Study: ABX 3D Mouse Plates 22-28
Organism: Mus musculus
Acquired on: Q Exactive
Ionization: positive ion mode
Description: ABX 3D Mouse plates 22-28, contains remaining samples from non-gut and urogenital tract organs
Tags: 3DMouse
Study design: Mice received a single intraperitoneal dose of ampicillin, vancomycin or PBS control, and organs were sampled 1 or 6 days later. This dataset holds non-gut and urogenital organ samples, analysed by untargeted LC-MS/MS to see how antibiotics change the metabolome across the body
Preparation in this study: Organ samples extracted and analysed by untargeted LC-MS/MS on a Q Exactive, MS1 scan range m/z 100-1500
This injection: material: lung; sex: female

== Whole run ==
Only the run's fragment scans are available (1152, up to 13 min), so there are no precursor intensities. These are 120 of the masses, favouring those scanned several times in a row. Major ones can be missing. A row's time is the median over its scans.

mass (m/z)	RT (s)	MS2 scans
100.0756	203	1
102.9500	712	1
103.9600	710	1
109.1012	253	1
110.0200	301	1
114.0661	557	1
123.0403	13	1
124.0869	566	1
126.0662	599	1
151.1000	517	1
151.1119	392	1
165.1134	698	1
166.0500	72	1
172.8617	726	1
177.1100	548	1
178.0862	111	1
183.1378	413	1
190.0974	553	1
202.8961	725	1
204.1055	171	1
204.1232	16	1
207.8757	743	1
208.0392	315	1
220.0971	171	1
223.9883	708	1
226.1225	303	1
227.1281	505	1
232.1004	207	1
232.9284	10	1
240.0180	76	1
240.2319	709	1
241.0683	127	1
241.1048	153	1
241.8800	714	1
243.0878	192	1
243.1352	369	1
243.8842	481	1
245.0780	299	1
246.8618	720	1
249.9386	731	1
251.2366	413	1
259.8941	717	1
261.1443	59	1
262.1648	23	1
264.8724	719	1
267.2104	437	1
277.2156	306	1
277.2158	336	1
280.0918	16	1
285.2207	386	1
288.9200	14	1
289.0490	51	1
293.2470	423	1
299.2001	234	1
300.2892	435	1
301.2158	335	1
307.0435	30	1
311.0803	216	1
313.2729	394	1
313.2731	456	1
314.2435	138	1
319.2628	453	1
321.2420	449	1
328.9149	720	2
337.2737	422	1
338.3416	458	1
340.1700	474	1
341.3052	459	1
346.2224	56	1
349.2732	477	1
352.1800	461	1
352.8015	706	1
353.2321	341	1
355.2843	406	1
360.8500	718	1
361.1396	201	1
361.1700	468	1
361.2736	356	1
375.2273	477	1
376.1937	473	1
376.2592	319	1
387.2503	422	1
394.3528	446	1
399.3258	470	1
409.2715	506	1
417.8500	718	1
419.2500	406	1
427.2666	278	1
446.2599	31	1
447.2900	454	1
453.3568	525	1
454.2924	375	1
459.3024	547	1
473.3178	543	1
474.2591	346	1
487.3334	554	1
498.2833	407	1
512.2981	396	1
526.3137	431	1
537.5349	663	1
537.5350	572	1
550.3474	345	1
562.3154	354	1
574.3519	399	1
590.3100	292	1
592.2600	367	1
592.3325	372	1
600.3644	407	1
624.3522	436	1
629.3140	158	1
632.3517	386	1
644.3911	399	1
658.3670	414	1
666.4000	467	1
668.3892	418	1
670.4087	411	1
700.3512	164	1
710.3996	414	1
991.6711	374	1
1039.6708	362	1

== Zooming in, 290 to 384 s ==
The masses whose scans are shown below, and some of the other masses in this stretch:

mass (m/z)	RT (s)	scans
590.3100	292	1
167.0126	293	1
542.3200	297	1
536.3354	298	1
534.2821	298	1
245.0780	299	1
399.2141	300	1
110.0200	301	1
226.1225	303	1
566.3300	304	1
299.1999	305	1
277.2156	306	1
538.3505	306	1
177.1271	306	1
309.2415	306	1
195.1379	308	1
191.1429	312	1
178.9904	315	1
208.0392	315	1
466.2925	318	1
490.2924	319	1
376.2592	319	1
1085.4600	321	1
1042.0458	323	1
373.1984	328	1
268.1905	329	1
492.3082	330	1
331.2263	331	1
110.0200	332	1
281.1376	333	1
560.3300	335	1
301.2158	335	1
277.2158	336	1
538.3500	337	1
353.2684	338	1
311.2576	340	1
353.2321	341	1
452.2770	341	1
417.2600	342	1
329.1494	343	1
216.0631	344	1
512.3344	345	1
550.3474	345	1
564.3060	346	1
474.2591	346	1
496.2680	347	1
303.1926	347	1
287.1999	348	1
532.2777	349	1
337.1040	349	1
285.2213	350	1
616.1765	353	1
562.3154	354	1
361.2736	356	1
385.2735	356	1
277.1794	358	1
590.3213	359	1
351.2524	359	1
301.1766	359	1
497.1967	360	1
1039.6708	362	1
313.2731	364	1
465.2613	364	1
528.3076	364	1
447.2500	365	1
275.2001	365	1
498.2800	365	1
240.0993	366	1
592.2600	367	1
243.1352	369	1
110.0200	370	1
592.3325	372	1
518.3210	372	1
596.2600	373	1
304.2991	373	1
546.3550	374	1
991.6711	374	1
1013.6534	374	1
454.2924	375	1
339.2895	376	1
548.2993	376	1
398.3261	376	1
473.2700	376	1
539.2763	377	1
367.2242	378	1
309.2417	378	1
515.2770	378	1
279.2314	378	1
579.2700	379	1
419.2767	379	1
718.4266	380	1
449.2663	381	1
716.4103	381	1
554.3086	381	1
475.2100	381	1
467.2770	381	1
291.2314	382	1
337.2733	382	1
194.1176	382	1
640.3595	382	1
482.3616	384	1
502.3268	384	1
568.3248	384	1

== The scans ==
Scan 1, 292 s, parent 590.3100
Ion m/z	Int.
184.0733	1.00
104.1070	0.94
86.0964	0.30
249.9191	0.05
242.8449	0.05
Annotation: Ion formula probably C28H49NO10P+.
Assigned peaks: 184.0733: C5H15NO4P+; 104.1070: C5H14NO+; 86.0964: C5H12N+
Structure candidates, most likely first: 2-(prostaglandin G2)-glycero-3-phosphocholine, CCCCCC(C=CC1C2CC(OO2)C1CC=CCCCC(=O)OC(CO)COP(=O)([O-])OCC[N+](C)(C)C)OO as [M+H-H2O]+ (7%); CCC=CCC(O)C=CC1C2CC(OO2)C1CC=CCCCC(=O)OC(CO)COP(=O)([O-])OCC[N+](C)(C)C as [M+H]+ (in silico) (4%); something else (89%)

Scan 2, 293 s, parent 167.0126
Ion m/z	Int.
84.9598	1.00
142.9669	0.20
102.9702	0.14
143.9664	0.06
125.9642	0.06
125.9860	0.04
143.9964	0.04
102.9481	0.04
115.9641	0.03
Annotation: Reads as inorganic or metal-containing ion.

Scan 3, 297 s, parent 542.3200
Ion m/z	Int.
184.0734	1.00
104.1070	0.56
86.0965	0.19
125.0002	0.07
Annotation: By mass alone: 104.1070 C5H14NO+, 86.0965 C5H12N+. Often a marker: 104.1070 (choline); isomers are possible. No confident formula. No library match.

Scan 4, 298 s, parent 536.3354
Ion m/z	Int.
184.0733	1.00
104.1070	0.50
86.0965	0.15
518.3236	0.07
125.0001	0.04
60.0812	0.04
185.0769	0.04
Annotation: A weak lead: LPC 18:2;O, C26H50NO8P, [M+H]+.
Assigned peaks: 518.3236: C26H49NO7P+ (loss of H2O); 184.0733: C5H15NO4P+; 125.0001: C2H6O4P+; 104.1070: C5H14NO+; 86.0965: C5H12N+; 60.0812: C3H10N+

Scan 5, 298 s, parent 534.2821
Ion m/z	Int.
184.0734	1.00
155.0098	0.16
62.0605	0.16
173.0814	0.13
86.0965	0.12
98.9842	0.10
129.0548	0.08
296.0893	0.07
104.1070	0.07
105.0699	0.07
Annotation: Ion formula probably C25H45NO9P+. This ion alone may not settle the call.
Assigned peaks: 296.0893: C10H19NO7P+; 184.0734: C5H15NO4P+; 173.0814: C8H13O4+; 155.0098: C3H8O5P+; 129.0548: C6H9O3+; 105.0699: C8H9+; 104.1070: C5H14NO+; 98.9842: H4O4P+; 86.0965: C5H12N+; 62.0605: C2H8NO+

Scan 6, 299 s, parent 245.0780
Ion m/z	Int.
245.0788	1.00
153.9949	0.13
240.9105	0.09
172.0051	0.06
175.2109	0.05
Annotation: Ion formula probably C12H14NaO4+. This scan alone may not settle the call.

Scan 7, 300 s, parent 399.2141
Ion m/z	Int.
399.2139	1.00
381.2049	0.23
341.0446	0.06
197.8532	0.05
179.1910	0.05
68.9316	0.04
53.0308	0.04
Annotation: Ion formula probably C22H32NaO5+.

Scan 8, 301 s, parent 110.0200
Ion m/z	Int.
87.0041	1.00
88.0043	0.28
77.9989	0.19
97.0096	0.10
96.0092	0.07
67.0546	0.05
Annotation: Reads as inorganic or metal-containing ion.

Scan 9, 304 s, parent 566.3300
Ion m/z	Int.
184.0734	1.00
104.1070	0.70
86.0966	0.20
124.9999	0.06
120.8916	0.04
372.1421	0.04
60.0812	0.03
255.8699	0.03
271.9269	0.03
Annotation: By mass alone: 104.1070 C5H14NO+, 86.0966 C5H12N+. Often a marker: 104.1070 (choline); isomers are possible. Tentative formulas, best first: C28H49NNaO9+ 0.34. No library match.

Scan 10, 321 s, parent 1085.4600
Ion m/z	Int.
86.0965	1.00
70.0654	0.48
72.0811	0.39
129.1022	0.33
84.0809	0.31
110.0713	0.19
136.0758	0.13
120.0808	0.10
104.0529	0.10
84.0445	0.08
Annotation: By mass alone: 136.0758 C8H10NO+, 129.1022 C6H13N2O+, 120.0808 C8H10N+, 110.0713 C5H8N3+, 86.0965 C5H12N+, 84.0809 C5H10N+, 84.0445 C4H6NO+, 72.0811 C4H10N+, 70.0654 C4H8N+. Often a marker: 110.0713 (histidine immonium), 86.0965 (leucine or isoleucine immonium), 84.0809 (lysine or pipecolate immonium); isomers are possible. No confident formula. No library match.

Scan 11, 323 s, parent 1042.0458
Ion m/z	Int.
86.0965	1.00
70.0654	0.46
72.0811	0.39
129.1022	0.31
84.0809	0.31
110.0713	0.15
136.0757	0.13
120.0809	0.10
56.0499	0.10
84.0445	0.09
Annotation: By mass alone: 136.0757 C8H10NO+, 129.1022 C6H13N2O+, 120.0809 C8H10N+, 110.0713 C5H8N3+, 86.0965 C5H12N+, 84.0809 C5H10N+, 84.0445 C4H6NO+, 72.0811 C4H10N+, 70.0654 C4H8N+, 56.0499 C3H6N+. Often a marker: 110.0713 (histidine immonium), 86.0965 (leucine or isoleucine immonium), 84.0809 (lysine or pipecolate immonium); isomers are possible. No confident formula. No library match.

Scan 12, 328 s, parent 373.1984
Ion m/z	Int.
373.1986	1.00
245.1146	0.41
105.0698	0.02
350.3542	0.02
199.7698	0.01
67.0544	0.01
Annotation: The ion is C20H30NaO5+.
Assigned peaks: 373.1986: C20H30NaO5+ (precursor); 245.1146: C13H18NaO3+ (loss of C7H12O2); 105.0698: C8H9+
Structure candidates for C20H30O5 [M+Na]+, most likely first: O=C1OC(CO)(COC(=O)C2CCCCC2)CC1=CC1CCCCC1 (30%); something else (70%)

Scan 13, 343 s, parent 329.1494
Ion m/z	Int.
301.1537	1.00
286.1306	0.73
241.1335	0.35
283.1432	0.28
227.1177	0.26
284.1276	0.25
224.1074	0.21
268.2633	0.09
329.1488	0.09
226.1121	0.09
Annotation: Likely formula C18H20N2O4 ([M+H]+, ion C18H21N2O4+).
Assigned peaks: 329.1488: C18H21N2O4+ (precursor); 301.1537: C17H21N2O3+ (loss of CO); 286.1306: C16H18N2O3+•; 284.1276: C17H18NO3+ (loss of CH3NO); 283.1432: C17H19N2O2+ (loss of CH2O2); 241.1335: C15H17N2O+ (loss of C3H4O3); 227.1177: C14H15N2O+ (loss of C4H6O3); 224.1074: C15H14NO+ (loss of C3H7NO3)
Structure candidates for C18H20N2O4 [M+H]+, most likely first: C=CC1=C(C)C(=Cc2[nH]c(C=O)c(CCC(=O)OC)c2C)NC1=O (7%); C=CC1=C(C)C(=O)NC1=Cc1[nH]c(C=O)c(CCC(=O)OC)c1C (6%); CCC1=C(C)C(=O)n2c1cc1c(C)c(CCC(=O)O)c(C)n1c2=O (4%); CCC1=C(C)C(=O)n2c1cc1c(C)c(CC(=O)OC)c(C)n1c2=O (3%); CCC1=C2CCc3c([nH]c(C=O)c3CCC(=O)OC)C=C2NC1=O (3%); something else (77%)

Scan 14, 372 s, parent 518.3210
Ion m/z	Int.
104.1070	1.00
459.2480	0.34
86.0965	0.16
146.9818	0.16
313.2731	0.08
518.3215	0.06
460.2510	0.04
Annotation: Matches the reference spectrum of LPC 16:0: C24H50NO7P, ion [M+Na]+. Class: lysophosphatidylcholine.
Assigned peaks: 518.3215: C24H50NNaO7P+ (precursor); 459.2480: C21H41NaO7P+ (loss of C3H9N); 313.2731: C19H37O3+; 146.9818: C2H5NaO4P+; 104.1070: C5H14NO+; 86.0965: C5H12N+

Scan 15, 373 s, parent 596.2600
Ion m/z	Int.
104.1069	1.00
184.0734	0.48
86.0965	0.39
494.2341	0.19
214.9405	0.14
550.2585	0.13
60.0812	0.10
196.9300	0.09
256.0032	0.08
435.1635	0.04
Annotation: By mass alone: 104.1069 C5H14NO+, 86.0965 C5H12N+, 60.0812 C3H10N+. Often a marker: 104.1069 (choline); isomers are possible. No confident formula. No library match.

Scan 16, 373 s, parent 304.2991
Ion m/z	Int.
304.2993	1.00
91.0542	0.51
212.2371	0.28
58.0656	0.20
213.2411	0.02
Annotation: Likely Benzododecinium, CCCCCCCCCCCC[N+](C)(C)Cc1ccccc1 or a close isomer (C21H38N, [M]+). Class: Benzene and substituted derivatives.
Assigned peaks: 304.2993: C21H38N+ (precursor); 212.2371: C14H30N+ (loss of C7H8); 91.0542: C7H7+; 58.0656: C3H8N+

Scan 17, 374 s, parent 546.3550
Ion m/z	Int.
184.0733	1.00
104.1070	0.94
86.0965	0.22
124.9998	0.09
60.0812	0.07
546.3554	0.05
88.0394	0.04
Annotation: [M+H]+ of LPC 20:3, C28H52NO7P (rule-based lipid annotation). Double-bond position and branching are not determined.
Assigned peaks: 546.3554: C28H53NO7P+ (precursor); 184.0733: C5H15NO4P+; 124.9998: C2H6O4P+; 104.1070: C5H14NO+; 86.0965: C5H12N+; 60.0812: C3H10N+

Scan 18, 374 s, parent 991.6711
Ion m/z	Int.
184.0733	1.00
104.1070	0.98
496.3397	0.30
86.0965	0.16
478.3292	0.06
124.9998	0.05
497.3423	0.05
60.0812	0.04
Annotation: Appears at about the same time as scan 14, and together they fit one molecule, C24H50NO7P, as [M+Na]+ there and [2M+H]+ here. That would make the ion C48H101N2O14P2+.
Assigned peaks: 496.3397: C24H51NO7P+; 478.3292: C24H49NO6P+; 184.0733: C5H15NO4P+; 124.9998: C2H6O4P+; 104.1070: C5H14NO+; 86.0965: C5H12N+; 60.0812: C3H10N+

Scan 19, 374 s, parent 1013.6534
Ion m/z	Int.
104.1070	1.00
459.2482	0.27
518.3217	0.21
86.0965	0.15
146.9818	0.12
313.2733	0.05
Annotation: Appears at about the same time as scan 14, and together they fit one molecule, C24H50NO7P, as [M+Na]+ there and [2M+Na]+ here. The ion is then C48H100N2NaO14P2+.
Assigned peaks: 518.3217: C24H50NNaO7P+; 146.9818: C2H5NaO4P+; 104.1070: C5H14NO+; 86.0965: C5H12N+

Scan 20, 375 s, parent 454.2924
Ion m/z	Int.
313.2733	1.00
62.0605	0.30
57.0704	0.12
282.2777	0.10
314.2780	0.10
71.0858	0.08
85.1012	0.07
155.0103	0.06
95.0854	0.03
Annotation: Level 3: LPE 16:0 | C21H44NO7P | [M+H]+.
Assigned peaks: 313.2733: C19H37O3+ (loss of C2H8NO4P); 155.0103: C3H8O5P+; 85.1012: C6H13+; 71.0858: C5H11+; 62.0605: C2H8NO+; 57.0704: C4H9+

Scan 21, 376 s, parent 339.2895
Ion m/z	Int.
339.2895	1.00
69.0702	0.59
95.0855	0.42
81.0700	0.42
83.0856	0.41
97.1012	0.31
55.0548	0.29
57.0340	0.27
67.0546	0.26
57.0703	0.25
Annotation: Likely formula C21H40O4 ([M+H-H2O]+, ion C21H39O3+).
Assigned peaks: 339.2895: C21H39O3+ (precursor); 97.1012: C7H13+; 95.0855: C7H11+; 83.0856: C6H11+; 81.0700: C6H9+; 69.0702: C5H9+; 67.0546: C5H7+; 57.0703: C4H9+; 57.0340: C3H5O+; 55.0548: C4H7+

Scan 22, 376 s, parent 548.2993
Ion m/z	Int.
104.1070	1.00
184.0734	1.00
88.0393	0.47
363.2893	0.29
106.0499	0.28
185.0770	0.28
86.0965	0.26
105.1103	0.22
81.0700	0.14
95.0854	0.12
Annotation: A weak lead: LPS 20:3, C26H46NO9P, [M+H]+.
Assigned peaks: 363.2893: C23H39O3+ (loss of C3H8NO6P); 184.0734: C5H15NO4P+; 106.0499: C3H8NO3+; 104.1070: C5H14NO+; 95.0854: C7H11+; 88.0393: C3H6NO2+; 86.0965: C5H12N+; 81.0700: C6H9+

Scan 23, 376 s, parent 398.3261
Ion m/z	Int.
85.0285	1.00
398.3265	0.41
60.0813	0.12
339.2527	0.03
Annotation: Lipid: CAR 16:1 (C23H43NO4, [M+H]+).
Assigned peaks: 398.3265: C23H44NO4+ (precursor); 85.0285: C4H5O2+; 60.0813: C3H10N+

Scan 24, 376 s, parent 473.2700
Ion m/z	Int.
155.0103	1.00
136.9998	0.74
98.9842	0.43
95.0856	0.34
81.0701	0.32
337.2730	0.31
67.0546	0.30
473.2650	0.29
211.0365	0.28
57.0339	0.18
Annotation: By mass alone: 95.0856 C7H11+, 81.0701 C6H9+, 67.0546 C5H7+, 57.0339 C3H5O+. No confident formula. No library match.

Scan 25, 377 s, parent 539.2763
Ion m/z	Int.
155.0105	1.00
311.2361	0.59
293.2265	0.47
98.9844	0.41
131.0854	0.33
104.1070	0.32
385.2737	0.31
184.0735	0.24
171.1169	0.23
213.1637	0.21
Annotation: Ion formula probably C28H44O8P+. This ion alone may not settle the call.
Assigned peaks: 385.2737: C25H37O3+ (loss of C3H7O5P); 311.2361: C22H31O+; 293.2265: C22H29+; 213.1637: C16H21+; 171.1169: C13H15+; 155.0105: C3H8O5P+; 131.0854: C10H11+; 98.9844: H4O4P+

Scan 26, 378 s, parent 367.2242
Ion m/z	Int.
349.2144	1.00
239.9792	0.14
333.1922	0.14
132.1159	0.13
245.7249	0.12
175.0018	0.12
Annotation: Ion formula probably C22H32NaO3+. This scan alone may not settle the call.
Assigned peaks: 349.2144: C22H30NaO2+ (loss of H2O)

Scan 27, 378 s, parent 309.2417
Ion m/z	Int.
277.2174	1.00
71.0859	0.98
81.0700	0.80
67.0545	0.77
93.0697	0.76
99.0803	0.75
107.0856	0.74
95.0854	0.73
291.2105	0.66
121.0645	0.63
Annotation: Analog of FA 18:3;O; mass difference +14.0157, +CH2. Likely C19H32O3, observed as [M+H]+. The scaffold is a hypothesis.
Assigned peaks: 277.2174: C18H29O2+ (loss of CH4O); 121.0645: C8H9O+ (loss of C11H24O2); 107.0856: C8H11+; 99.0803: C6H11O+; 95.0854: C7H11+; 93.0697: C7H9+; 81.0700: C6H9+; 71.0859: C5H11+; 67.0545: C5H7+

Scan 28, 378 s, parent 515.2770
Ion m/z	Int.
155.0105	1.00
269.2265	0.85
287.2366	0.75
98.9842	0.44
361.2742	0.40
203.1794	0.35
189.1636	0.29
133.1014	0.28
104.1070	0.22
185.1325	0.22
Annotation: Ion formula probably C26H44O8P+.
Assigned peaks: 361.2742: C23H37O3+ (loss of C3H7O5P); 287.2366: C20H31O+; 269.2265: C20H29+; 203.1794: C15H23+; 189.1636: C14H21+; 185.1325: C14H17+; 155.0105: C3H8O5P+; 133.1014: C10H13+; 98.9842: H4O4P+

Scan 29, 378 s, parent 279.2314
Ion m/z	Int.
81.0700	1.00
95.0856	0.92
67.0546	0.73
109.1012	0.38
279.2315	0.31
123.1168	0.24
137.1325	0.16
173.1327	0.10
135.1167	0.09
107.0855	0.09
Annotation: The ion is C18H31O2+. Class: Fatty Acyls.
Assigned peaks: 279.2315: C18H31O2+ (precursor); 137.1325: C10H17+ (loss of C8H14O2); 135.1167: C10H15+ (loss of C8H16O2); 123.1168: C9H15+ (loss of C9H16O2); 109.1012: C8H13+ (loss of C10H18O2); 107.0855: C8H11+ (loss of C10H20O2); 95.0856: C7H11+ (loss of C11H20O2); 81.0700: C6H9+ (loss of C12H22O2); 67.0546: C5H7+

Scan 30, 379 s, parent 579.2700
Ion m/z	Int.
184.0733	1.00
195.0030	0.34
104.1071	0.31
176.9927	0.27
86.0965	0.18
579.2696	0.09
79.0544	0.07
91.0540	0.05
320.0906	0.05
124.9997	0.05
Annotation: By mass alone: 104.1071 C5H14NO+, 91.0540 C7H7+, 86.0965 C5H12N+, 79.0544 C6H7+. Often a marker: 104.1071 (choline); isomers are possible. No confident formula. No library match.

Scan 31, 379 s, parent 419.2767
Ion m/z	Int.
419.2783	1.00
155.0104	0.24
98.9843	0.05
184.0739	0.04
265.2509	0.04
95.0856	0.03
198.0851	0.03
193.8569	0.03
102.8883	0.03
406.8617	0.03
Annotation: By mass alone: 95.0856 C7H11+. Tentative formulas, best first: C23H40NaO5+ 0.09. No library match.

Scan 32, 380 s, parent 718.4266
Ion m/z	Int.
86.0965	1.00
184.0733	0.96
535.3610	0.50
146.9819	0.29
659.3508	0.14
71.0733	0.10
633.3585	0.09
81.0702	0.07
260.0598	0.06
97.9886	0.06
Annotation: Ion formula probably C34H66NNaO11P+.
Assigned peaks: 659.3508: C31H57NaO11P+ (loss of C3H9N); 146.9819: C2H5NaO4P+; 86.0965: C5H12N+; 81.0702: C6H9+

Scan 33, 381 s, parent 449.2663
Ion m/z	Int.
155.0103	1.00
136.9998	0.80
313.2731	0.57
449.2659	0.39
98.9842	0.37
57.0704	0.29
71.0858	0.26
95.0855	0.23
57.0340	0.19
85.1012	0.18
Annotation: By mass alone: 95.0855 C7H11+, 85.1012 C6H13+, 71.0858 C5H11+, 57.0704 C4H9+, 57.0340 C3H5O+. Tentative formulas, best first: C22H42O7P+ 0.40. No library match.

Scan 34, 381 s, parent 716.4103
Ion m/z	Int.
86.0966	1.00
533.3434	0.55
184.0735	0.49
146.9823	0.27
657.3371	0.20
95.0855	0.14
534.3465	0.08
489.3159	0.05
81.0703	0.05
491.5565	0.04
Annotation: Mass differences fit C3H9N to 657.3371. By mass alone: 95.0855 C7H11+, 86.0966 C5H12N+. No confident formula. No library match.

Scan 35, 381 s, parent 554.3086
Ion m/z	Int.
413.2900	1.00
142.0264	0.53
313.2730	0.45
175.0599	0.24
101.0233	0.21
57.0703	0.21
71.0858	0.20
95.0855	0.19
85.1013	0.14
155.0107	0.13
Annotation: Likely the lipid PE 20:1;O2 (C25H48NO10P, [M+H]+).
Assigned peaks: 413.2900: C23H41O6+ (loss of C2H8NO4P); 313.2730: C19H37O3+; 175.0599: C7H11O5+; 155.0107: C3H8O5P+; 142.0264: C2H9NO4P+; 101.0233: C4H5O3+; 95.0855: C7H11+; 85.1013: C6H13+; 71.0858: C5H11+; 57.0703: C4H9+

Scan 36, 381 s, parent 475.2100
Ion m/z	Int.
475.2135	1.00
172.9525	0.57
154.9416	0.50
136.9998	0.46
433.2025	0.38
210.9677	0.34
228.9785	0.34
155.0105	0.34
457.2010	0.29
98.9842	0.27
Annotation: Mass differences fit H2O to 457.2010. No confident formula. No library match.

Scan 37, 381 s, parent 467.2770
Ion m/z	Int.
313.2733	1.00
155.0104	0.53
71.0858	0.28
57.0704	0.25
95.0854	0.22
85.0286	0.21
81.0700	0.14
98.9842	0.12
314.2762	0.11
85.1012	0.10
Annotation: Ion formula probably C22H44O8P+. Class: Glycerophospholipids.
Assigned peaks: 313.2733: C19H37O3+ (loss of C3H7O5P); 155.0104: C3H8O5P+; 98.9842: H4O4P+; 95.0854: C7H11+; 85.1012: C6H13+; 85.0286: C4H5O2+; 81.0700: C6H9+; 71.0858: C5H11+; 57.0704: C4H9+

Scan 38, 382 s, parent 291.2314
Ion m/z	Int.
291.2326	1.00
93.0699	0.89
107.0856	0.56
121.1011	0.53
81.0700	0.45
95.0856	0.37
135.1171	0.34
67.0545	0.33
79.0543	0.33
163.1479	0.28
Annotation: Comes out with scan 27, and together they fit one molecule, C19H32O3, as [M+H]+ there and [M+H-H2O]+ here. The ion is then C19H31O2+.
Assigned peaks: 291.2326: C19H31O2+ (precursor); 163.1479: C12H19+ (loss of C7H12O2); 135.1171: C10H15+ (loss of C9H16O2); 121.1011: C9H13+ (loss of C10H18O2); 107.0856: C8H11+ (loss of C11H20O2); 95.0856: C7H11+ (loss of C12H20O2); 93.0699: C7H9+ (loss of C12H22O2); 81.0700: C6H9+; 79.0543: C6H7+; 67.0545: C5H7+

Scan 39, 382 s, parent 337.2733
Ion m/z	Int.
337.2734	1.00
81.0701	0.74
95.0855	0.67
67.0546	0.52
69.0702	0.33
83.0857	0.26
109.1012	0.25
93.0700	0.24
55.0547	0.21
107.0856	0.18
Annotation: The ion is C21H37O3+.
Assigned peaks: 337.2734: C21H37O3+ (precursor); 109.1012: C8H13+; 107.0856: C8H11+; 95.0855: C7H11+; 93.0700: C7H9+; 83.0857: C6H11+; 81.0701: C6H9+; 69.0702: C5H9+; 67.0546: C5H7+; 55.0547: C4H7+

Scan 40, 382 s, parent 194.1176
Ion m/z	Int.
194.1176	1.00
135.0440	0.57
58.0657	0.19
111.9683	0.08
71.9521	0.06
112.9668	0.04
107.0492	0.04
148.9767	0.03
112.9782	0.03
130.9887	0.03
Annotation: Likely formula C11H16NO2 ([M]+, ion C11H16NO2+).
Assigned peaks: 194.1176: C11H16NO2+ (precursor); 135.0440: C8H7O2+ (loss of C3H9N); 107.0492: C7H7O+ (loss of C4H9NO); 58.0657: C3H8N+ (loss of C8H8O2)
Structure candidates for C11H16NO2 [M]+, most likely first: (4-carboxyphenyl)methyl-trimethylazanium, C[N+](C)(C)Cc1ccc(C(=O)O)cc1 (48%); (3-carboxyphenyl)methyl-trimethylazanium, C[N+](C)(C)Cc1cccc(C(=O)O)c1 (3%); something else (49%)

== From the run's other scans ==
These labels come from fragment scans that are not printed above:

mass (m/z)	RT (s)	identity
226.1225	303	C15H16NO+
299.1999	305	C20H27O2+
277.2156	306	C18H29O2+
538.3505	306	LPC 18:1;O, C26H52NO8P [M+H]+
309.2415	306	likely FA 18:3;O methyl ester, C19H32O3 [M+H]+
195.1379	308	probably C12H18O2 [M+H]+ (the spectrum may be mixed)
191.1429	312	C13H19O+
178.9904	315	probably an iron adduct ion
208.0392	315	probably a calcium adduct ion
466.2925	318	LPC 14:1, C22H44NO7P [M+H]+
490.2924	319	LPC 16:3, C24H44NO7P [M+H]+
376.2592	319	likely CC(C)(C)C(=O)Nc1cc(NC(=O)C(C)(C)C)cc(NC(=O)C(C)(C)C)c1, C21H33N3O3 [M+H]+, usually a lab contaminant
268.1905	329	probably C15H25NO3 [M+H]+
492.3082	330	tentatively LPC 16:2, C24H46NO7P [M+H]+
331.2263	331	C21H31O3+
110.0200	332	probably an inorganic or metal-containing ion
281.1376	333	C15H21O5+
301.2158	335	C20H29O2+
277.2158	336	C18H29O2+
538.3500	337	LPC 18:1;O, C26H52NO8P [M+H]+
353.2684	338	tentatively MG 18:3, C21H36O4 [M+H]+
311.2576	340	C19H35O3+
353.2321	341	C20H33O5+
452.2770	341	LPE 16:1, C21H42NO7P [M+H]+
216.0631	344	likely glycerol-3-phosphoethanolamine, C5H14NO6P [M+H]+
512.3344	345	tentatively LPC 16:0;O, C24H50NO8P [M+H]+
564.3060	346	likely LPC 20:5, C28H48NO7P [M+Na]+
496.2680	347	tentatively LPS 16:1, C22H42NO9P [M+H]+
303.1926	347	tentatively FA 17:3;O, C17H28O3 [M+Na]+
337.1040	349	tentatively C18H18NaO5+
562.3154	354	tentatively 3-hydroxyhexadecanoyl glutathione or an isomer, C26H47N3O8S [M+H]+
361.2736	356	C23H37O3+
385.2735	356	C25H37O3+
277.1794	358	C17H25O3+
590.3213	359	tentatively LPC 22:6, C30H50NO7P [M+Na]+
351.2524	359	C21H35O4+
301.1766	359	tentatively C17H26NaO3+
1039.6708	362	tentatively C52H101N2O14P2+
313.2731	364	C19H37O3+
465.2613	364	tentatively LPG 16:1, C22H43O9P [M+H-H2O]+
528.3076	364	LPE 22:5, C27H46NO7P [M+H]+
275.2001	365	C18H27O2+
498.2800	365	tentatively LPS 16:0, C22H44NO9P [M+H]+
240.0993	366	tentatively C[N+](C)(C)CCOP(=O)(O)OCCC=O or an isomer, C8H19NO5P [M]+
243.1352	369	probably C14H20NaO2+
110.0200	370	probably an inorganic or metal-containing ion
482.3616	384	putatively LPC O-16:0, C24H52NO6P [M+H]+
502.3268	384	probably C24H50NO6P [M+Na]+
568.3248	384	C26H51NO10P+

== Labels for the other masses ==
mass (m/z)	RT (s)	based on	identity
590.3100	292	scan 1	tentatively C28H49NO10P+
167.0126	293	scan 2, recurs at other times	probably an inorganic or metal-containing ion (perhaps background, or a peak's tail)
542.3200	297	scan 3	no label
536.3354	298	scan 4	tentatively LPC 18:2;O, C26H50NO8P [M+H]+
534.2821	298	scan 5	tentatively C25H45NO9P+
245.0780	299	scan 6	tentatively C12H14NaO4+
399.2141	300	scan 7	tentatively C22H32NaO5+
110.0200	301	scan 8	probably an inorganic or metal-containing ion
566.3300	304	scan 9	no label
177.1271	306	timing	probably [M+H-H2O]+ of the molecule that gives 195.1379 (C12H18O2)
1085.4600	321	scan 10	no label
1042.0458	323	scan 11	no label
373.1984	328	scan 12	C20H30NaO5+
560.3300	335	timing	probably [M+Na]+ of the molecule that gives 538.3500 (LPC 18:1;O)
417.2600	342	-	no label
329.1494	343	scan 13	probably C18H20N2O4 [M+H]+
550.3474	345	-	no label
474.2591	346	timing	probably [M+Na]+ of the molecule that gives 452.2770 (LPE 16:1)
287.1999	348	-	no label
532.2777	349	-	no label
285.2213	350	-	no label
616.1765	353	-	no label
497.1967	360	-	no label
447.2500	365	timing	probably [M+H-2H2O]+ of the molecule that gives 465.2613 (tentatively LPG 16:1)
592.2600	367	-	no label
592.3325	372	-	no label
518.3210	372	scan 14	putatively LPC 16:0, C24H50NO7P [M+Na]+
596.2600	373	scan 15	no label
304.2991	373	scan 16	likely Benzododecinium or an isomer, C21H38N [M]+, usually a lab contaminant
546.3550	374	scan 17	LPC 20:3, C28H52NO7P [M+H]+
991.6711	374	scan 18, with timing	probably [2M+H]+ of the molecule that gives 518.3210 (putatively LPC 16:0)
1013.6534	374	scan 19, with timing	probably [2M+Na]+ of the molecule that gives 518.3210 (putatively LPC 16:0)
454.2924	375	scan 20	LPE 16:0, C21H44NO7P [M+H]+
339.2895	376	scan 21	probably C21H40O4 [M+H-H2O]+
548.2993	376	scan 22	tentatively LPS 20:3, C26H46NO9P [M+H]+
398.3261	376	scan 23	CAR 16:1, C23H43NO4 [M+H]+
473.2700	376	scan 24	no label
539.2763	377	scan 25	tentatively C28H44O8P+
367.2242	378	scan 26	tentatively C22H32NaO3+
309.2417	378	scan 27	probably C19H32O3 [M+H]+
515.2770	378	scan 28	tentatively C26H44O8P+
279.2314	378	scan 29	C18H31O2+
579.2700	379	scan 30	no label
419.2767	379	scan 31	no label
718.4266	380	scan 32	tentatively C34H66NNaO11P+
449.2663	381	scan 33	no label
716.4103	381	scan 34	no label
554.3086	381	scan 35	likely PE 20:1;O2, C25H48NO10P [M+H]+
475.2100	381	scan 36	no label
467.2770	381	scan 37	tentatively C22H44O8P+
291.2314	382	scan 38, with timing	probably [M+H-H2O]+ of the molecule that gives 309.2417 (C19H32O3)
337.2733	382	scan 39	C21H37O3+
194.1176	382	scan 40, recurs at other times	probably C11H16NO2 [M]+ (perhaps background, or a peak's tail)
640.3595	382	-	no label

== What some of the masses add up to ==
- At 308 s, 2 masses probably come from one molecule, C12H18O2: 195.1379 [M+H]+ and 177.1271 [M+H-H2O]+.
- At 337 s, 2 masses probably come from one molecule, LPC 18:1;O (C26H52NO8P): 538.3500 [M+H]+ and 560.3300 [M+Na]+.
- At 341 s, 2 masses probably come from one molecule, LPE 16:1 (C21H42NO7P): 452.2770 [M+H]+ and 474.2591 [M+Na]+.
- At 364 s, 2 masses probably come from one molecule, tentatively LPG 16:1 (C22H43O9P): 465.2613 [M+H-H2O]+ and 447.2500 [M+H-2H2O]+.
- At 372 s, 3 masses probably come from one molecule, putatively LPC 16:0 (C24H50NO7P): 518.3210 [M+Na]+, 991.6711 [2M+H]+ and 1013.6534 [2M+Na]+.
- At 378 s, 2 masses probably come from one molecule, C19H32O3: 309.2417 [M+H]+ and 291.2314 [M+H-H2O]+.